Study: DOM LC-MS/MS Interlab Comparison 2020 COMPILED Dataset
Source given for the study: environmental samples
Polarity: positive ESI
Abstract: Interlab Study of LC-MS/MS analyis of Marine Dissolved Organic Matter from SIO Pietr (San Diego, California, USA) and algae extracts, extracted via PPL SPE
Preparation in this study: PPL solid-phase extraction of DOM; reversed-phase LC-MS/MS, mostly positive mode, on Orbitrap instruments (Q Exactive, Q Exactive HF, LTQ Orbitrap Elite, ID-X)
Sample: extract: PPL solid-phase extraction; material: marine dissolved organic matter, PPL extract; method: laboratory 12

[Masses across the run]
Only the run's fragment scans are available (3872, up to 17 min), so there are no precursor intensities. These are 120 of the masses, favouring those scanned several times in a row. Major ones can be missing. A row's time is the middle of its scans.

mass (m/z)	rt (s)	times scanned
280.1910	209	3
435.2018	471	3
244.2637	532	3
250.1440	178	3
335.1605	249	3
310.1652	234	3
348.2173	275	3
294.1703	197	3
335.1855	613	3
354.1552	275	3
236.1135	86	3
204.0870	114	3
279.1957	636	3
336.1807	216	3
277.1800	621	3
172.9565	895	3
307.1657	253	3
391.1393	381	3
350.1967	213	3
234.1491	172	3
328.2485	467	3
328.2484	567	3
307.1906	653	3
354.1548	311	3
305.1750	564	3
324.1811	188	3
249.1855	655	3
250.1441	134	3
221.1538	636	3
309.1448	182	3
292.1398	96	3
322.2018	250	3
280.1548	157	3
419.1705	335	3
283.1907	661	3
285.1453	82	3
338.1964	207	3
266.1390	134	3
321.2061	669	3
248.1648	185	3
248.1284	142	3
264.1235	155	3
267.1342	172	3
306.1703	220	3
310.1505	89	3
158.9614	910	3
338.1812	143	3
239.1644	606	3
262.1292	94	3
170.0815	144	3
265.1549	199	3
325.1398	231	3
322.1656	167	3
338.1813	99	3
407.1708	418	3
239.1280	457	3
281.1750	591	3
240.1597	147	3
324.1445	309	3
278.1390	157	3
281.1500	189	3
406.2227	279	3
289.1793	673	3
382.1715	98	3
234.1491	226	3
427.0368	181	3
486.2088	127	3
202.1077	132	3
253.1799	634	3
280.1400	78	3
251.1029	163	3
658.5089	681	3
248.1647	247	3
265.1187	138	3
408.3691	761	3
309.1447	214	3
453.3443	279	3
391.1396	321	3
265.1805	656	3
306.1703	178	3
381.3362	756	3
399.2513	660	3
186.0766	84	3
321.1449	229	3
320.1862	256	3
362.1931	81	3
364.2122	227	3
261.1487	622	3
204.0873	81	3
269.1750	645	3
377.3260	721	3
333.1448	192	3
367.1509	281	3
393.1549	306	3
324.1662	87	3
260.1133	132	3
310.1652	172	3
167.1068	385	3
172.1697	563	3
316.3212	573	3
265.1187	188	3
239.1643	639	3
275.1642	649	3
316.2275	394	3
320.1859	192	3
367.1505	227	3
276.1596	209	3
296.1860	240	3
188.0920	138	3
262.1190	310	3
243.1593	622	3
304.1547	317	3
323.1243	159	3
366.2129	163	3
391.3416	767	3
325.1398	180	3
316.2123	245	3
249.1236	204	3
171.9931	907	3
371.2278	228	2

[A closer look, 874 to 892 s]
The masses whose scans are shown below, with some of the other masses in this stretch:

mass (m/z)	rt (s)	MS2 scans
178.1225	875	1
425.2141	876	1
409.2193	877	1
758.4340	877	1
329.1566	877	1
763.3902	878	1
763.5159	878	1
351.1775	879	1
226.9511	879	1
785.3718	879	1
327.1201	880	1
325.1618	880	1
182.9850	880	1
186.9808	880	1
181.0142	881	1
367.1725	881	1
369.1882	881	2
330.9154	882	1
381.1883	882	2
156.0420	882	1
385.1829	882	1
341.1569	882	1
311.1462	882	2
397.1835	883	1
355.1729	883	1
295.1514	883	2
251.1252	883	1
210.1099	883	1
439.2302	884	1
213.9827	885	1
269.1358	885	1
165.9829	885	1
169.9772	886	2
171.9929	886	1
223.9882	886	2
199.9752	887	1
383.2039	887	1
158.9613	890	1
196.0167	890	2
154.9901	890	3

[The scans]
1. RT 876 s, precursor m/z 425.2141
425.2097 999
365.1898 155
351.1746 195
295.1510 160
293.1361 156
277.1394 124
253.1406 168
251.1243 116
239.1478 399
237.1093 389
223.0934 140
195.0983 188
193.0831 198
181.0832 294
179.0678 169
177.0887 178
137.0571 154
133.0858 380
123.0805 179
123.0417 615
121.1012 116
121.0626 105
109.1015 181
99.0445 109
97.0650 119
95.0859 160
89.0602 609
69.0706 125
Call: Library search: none. No confident formula. Fragments with one fitting formula: 109.1015 C8H13+, 99.0445 C5H7O2+, 95.0859 C7H11+, 89.0602 C4H9O2+, 69.0706 C5H9+. Commonly read as 89.0602 (polyethylene glycol unit), though other structures fit.

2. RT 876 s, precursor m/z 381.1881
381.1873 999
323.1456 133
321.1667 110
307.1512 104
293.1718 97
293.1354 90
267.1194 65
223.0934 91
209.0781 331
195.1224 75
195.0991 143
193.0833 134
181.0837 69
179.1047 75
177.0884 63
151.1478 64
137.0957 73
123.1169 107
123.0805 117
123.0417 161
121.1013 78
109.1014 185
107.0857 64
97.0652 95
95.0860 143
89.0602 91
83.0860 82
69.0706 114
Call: Likely formula C18H30O7 ([M+Na]+, ion C18H30NaO7+). A better scan would help confirm this. Confidence 0.75.
Annotated peaks:
- 69.0706 C5H9+
- 83.0860 C6H11+
- 89.0602 C4H9O2+
- 95.0860 C7H11+
- 97.0652 C6H9O+
- 107.0857 C8H11+
- 109.1014 C8H13+
- 123.0417 C5H8NaO2+
- 123.1169 C9H15+
- 137.0957 C9H13O+
- 151.1478 C11H19+
- 177.0884 C9H14NaO2+
- 179.1047 C9H16NaO2+
- 181.0837 C8H14NaO3+
- 193.0833 C9H14NaO3+ (C9H16O4 lost)
- 195.0991 C9H16NaO3+ (C9H14O4 lost)
- 195.1224 C8H19O5+ (C10H11NaO2 lost)
- 209.0781 C9H14NaO4+ (C9H16O3 lost)
- 293.1354 C14H22NaO5+ (C4H8O2 lost)
- 307.1512 C15H24NaO5+ (C3H6O2 lost)
- 321.1667 C16H26NaO5+ (C2H4O2 lost)
- 381.1873 precursor

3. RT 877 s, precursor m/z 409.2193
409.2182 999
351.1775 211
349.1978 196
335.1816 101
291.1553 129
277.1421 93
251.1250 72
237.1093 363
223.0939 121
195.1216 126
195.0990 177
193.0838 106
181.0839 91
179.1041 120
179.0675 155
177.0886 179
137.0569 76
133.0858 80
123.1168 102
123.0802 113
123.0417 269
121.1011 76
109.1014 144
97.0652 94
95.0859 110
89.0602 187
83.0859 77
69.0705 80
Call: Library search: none. No confident formula. Precursor loses C2H4O2 to 349.1978. Fragments with one fitting formula: 123.1168 C9H15+, 109.1014 C8H13+, 97.0652 C6H9O+, 95.0859 C7H11+, 89.0602 C4H9O2+, 83.0859 C6H11+, 69.0705 C5H9+. Commonly read as 89.0602 (polyethylene glycol unit), though other structures fit.

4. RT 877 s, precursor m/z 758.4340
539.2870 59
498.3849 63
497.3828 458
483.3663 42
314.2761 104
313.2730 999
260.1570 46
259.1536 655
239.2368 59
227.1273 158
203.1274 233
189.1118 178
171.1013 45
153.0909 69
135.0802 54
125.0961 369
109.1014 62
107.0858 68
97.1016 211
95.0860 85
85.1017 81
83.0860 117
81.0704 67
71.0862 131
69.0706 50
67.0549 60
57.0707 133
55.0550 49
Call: Likely formula C35H64O14S ([M+NH4]+, ion C35H68NO14S+). Confidence 0.93. Class: Glycerolipids.
Annotated peaks:
- 55.0550 C4H7+
- 57.0707 C4H9+
- 67.0549 C5H7+
- 69.0706 C5H9+
- 71.0862 C5H11+
- 81.0704 C6H9+
- 83.0860 C6H11+
- 85.1017 C6H13+
- 95.0860 C7H11+
- 97.1016 C7H13+
- 107.0858 C8H11+
- 109.1014 C8H13+
- 125.0961 C8H13O+
- 135.0802 C9H11O+
- 153.0909 C9H13O2+
- 171.1013 C9H15O3+
- 189.1118 C9H17O4+
- 239.2368 C16H31O+
- 483.3663 C32H51OS+

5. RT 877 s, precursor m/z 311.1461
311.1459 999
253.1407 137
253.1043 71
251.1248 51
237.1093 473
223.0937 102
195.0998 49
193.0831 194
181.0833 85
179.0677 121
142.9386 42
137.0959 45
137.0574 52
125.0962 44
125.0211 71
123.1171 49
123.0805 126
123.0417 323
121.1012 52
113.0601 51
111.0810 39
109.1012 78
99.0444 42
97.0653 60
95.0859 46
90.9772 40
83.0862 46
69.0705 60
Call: Likely formula C14H24O6 ([M+Na]+, ion C14H24NaO6+). Confidence 0.83.
Annotated peaks:
- 69.0705 C5H9+
- 83.0862 C6H11+
- 95.0859 C7H11+
- 97.0653 C6H9O+
- 99.0444 C5H7O2+
- 109.1012 C8H13+
- 111.0810 C7H11O+
- 113.0601 C6H9O2+ (C8H15NaO4 lost)
- 123.0417 C5H8NaO2+ (C9H16O4 lost)
- 123.1171 C9H15+ (C5H9NaO6 lost)
- 125.0211 C4H6NaO3+ (C10H18O3 lost)
- 125.0962 C8H13O+ (C6H11NaO5 lost)
- 137.0574 C6H10NaO2+ (C8H14O4 lost)
- 137.0959 C9H13O+ (C5H11NaO5 lost)
- 179.0677 C8H12NaO3+ (C6H12O3 lost)
- 181.0833 C8H14NaO3+ (C6H10O3 lost)
- 195.0998 C9H16NaO3+ (C5H8O3 lost)
- 223.0937 C10H16NaO4+ (C4H8O2 lost)
- 237.1093 C11H18NaO4+ (C3H6O2 lost)
- 253.1043 C11H18NaO5+ (C3H6O lost)
- 253.1407 C12H22NaO4+ (C2H2O2 lost)
- 311.1459 precursor

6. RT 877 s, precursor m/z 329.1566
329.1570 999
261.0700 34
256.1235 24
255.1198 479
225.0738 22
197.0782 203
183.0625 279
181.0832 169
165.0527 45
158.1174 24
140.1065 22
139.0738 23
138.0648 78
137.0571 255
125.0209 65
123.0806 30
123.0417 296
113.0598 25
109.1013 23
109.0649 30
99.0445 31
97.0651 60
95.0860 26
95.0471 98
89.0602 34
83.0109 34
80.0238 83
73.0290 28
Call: Likely formula C14H26O7 ([M+Na]+, ion C14H26NaO7+). Confidence 0.81.
Annotated peaks:
- 73.0290 C3H5O2+
- 83.0109 C2H4NaO2+
- 89.0602 C4H9O2+
- 95.0471 C4H8NaO+
- 95.0860 C7H11+
- 97.0651 C6H9O+
- 99.0445 C5H7O2+
- 109.0649 C7H9O+
- 109.1013 C8H13+
- 113.0598 C6H9O2+
- 123.0417 C5H8NaO2+
- 125.0209 C4H6NaO3+
- 137.0571 C6H10NaO2+ (C8H16O5 lost)
- 139.0738 C6H12NaO2+ (C8H14O5 lost)
- 165.0527 C7H10NaO3+ (C7H16O4 lost)
- 181.0832 C8H14NaO3+ (C6H12O4 lost)
- 183.0625 C7H12NaO4+ (C7H14O3 lost)
- 197.0782 C8H14NaO4+ (C6H12O3 lost)
- 225.0738 C9H14NaO5+ (C5H12O2 lost)
- 329.1570 precursor

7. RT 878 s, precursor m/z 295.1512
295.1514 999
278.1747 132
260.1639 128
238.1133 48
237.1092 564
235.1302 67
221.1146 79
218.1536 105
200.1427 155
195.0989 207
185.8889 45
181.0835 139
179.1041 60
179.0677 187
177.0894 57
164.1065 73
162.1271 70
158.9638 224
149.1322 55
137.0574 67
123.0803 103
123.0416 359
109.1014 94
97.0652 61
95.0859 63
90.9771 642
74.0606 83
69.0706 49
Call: Tentative composition C14H24NaO5+.

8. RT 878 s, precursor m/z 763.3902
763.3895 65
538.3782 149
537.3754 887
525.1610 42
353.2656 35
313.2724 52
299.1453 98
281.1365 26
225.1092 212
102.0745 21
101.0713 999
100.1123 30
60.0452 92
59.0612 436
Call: The ion is C35H64NaO14S+. This ion alone may not settle the call. Some main peaks are unassigned, so the spectrum may be mixed.

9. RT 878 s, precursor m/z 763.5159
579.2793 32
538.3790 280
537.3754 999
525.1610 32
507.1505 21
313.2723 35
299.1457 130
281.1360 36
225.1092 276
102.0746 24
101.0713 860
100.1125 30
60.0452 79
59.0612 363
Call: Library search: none. No confident formula. Fragments with one fitting formula: 101.0713 C4H9N2O+, 60.0452 C2H6NO+, 59.0612 C2H7N2+.

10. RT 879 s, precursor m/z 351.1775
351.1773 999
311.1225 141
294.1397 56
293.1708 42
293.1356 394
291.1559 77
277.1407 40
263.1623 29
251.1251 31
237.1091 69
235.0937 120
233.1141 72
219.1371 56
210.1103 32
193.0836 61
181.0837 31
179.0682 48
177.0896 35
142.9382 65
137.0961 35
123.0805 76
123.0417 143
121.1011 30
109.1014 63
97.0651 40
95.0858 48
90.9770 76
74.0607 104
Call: Likely formula C17H28O6 ([M+Na]+, ion C17H28NaO6+). Confidence 0.84.
Annotated peaks:
- 95.0858 C7H11+
- 97.0651 C6H9O+
- 109.1014 C8H13+
- 123.0417 C5H8NaO2+
- 137.0961 C9H13O+
- 177.0896 C9H14NaO2+ (C8H14O4 lost)
- 179.0682 C8H12NaO3+ (C9H16O3 lost)
- 181.0837 C8H14NaO3+ (C9H14O3 lost)
- 193.0836 C9H14NaO3+ (C8H14O3 lost)
- 219.1371 C12H20NaO2+ (C5H8O4 lost)
- 235.0937 C11H16NaO4+ (C6H12O2 lost)
- 251.1251 C12H20NaO4+ (C5H8O2 lost)
- 263.1623 C14H24NaO3+ (C3H4O3 lost)
- 277.1407 C14H22NaO4+ (C3H6O2 lost)
- 293.1356 C14H22NaO5+ (C3H6O lost)
- 351.1773 precursor

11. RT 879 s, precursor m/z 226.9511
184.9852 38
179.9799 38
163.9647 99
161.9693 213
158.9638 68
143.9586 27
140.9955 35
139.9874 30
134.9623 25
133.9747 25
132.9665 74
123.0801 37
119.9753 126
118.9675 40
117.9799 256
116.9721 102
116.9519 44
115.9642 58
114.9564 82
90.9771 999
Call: Likely salt cluster ion. Confidence 0.80.

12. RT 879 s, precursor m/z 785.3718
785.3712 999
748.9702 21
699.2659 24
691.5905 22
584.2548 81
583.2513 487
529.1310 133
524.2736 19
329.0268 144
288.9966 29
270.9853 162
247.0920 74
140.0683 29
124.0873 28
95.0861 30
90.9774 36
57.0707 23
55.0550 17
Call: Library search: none. No confident formula. Fragments with one fitting formula: 124.0873 C6H10N3+, 95.0861 C7H11+.

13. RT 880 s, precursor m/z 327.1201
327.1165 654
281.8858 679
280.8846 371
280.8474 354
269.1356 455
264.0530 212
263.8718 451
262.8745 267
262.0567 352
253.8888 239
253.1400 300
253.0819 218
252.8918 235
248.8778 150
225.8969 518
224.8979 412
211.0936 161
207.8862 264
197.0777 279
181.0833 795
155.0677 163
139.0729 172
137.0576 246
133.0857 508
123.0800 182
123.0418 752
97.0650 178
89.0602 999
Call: Appears at about the same time as scan 5, and together they fit one molecule, C14H24O6, as [M+Na]+ there and [M+K]+ here. Going by this scan only: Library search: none. No confident formula. Fragments with one fitting formula: 89.0602 C4H9O2+. Commonly read as 89.0602 (polyethylene glycol unit), though other structures fit.

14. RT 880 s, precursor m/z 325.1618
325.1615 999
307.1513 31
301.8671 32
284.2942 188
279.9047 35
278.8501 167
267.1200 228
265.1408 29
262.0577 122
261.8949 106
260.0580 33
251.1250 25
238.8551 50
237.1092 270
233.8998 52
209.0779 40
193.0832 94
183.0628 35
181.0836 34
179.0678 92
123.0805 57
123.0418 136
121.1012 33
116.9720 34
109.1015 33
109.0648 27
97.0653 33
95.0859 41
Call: Likely formula C15H26O6 ([M+Na]+, ion C15H26NaO6+).

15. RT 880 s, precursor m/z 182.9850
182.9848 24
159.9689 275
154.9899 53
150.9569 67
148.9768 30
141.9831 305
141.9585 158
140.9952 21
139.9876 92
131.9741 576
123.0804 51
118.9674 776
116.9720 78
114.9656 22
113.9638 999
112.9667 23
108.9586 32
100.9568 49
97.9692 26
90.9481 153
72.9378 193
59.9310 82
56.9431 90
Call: Likely inorganic or metal-containing ion. Confidence 0.80.

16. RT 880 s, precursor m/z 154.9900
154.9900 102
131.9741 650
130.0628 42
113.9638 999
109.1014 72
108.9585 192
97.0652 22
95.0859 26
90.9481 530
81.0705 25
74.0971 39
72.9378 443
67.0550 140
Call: Likely inorganic or metal-containing ion. Confidence 0.80.

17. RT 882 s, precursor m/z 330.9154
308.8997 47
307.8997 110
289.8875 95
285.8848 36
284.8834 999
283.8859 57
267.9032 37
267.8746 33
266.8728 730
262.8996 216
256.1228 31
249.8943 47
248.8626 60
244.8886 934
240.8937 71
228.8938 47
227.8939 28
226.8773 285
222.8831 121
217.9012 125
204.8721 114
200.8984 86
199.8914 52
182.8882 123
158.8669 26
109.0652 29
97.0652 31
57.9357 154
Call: Likely inorganic or metal-containing ion. Confidence 0.80.

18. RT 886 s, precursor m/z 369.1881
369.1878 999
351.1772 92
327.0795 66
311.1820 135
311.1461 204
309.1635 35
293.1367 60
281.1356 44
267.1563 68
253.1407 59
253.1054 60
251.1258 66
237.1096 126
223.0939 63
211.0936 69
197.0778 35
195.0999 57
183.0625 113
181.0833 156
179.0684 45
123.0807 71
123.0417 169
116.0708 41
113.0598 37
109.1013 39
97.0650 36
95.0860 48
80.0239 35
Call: Tentative composition C17H30NaO7+. This ion alone may not settle the call. Confidence 0.78.
Annotated peaks:
- 95.0860 C7H11+
- 97.0650 C6H9O+
- 109.1013 C8H13+
- 113.0598 C6H9O2+
- 123.0417 C5H8NaO2+
- 179.0684 C8H12NaO3+ (C9H18O4 lost)
- 181.0833 C8H14NaO3+ (C9H16O4 lost)
- 183.0625 C7H12NaO4+ (C10H18O3 lost)
- 195.0999 C9H16NaO3+ (C8H14O4 lost)
- 223.0939 C10H16NaO4+ (C7H14O3 lost)
- 237.1096 C11H18NaO4+ (C6H12O3 lost)
- 251.1258 C12H20NaO4+ (C5H10O3 lost)
- 253.1054 C11H18NaO5+ (C6H12O2 lost)
- 253.1407 C12H22NaO4+ (C5H8O3 lost)
- 267.1563 C13H24NaO4+ (C4H6O3 lost)
- 281.1356 C13H22NaO5+ (C4H8O2 lost)
- 293.1367 C14H22NaO5+ (C3H8O2 lost)
- 311.1461 C14H24NaO6+ (C3H6O lost)
- 351.1772 C17H28NaO6+ (H2O lost)
- 369.1878 precursor

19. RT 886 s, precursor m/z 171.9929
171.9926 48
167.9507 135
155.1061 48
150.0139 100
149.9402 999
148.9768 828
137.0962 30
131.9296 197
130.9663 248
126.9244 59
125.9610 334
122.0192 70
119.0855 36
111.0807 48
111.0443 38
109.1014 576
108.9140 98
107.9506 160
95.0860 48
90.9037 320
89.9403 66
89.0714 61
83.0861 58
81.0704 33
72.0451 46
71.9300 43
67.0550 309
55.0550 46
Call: Reads as iron adduct ion (FeC4H8N2O2+). Confidence 0.95.

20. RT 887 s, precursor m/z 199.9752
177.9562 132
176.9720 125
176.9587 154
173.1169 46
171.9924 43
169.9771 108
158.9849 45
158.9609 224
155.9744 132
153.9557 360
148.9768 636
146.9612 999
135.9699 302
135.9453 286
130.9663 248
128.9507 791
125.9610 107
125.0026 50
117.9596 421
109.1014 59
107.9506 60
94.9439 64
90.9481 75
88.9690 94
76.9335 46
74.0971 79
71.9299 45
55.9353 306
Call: Likely inorganic or metal-containing ion. Confidence 0.80.

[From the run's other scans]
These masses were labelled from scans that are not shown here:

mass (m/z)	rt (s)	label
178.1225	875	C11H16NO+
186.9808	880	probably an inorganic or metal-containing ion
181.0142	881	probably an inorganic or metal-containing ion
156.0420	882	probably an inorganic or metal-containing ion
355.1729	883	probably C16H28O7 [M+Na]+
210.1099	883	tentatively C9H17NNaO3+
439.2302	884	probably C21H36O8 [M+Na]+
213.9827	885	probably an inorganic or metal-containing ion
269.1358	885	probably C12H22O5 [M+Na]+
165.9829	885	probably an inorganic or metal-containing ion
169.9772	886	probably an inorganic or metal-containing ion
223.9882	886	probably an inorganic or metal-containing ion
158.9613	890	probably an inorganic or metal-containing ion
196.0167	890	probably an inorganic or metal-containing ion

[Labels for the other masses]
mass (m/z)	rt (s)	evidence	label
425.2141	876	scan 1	unknown
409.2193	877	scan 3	unknown
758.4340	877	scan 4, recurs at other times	probably C35H64O14S [M+NH4]+ (perhaps background, or a peak's tail)
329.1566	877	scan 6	probably C14H26O7 [M+Na]+
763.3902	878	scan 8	probably C35H64NaO14S+ (the spectrum may be mixed)
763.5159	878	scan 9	unknown
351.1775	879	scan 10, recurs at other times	probably C17H28O6 [M+Na]+ (perhaps background, or a peak's tail)
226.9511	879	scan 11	probably a salt cluster ion
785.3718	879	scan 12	unknown
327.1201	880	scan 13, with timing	probably [M+K]+ of the molecule that gives 311.1462 (C14H24O6)
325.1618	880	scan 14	probably C15H26O6 [M+Na]+
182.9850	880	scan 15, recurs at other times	probably an inorganic or metal-containing ion (perhaps background, or a peak's tail)
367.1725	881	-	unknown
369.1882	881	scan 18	tentatively C17H30NaO7+
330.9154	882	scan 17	probably an inorganic or metal-containing ion
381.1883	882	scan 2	probably C18H30O7 [M+Na]+
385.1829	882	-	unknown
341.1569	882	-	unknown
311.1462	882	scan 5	probably C14H24O6 [M+Na]+
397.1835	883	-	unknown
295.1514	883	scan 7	tentatively C14H24NaO5+
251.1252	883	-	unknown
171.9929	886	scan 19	probably an iron adduct ion
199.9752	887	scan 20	probably an inorganic or metal-containing ion
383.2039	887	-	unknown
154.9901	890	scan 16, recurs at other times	probably an inorganic or metal-containing ion (perhaps background, or a peak's tail)

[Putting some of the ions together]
- At 882 s, 2 masses probably come from one molecule, C14H24O6: 311.1462 [M+Na]+ and 327.1201 [M+K]+.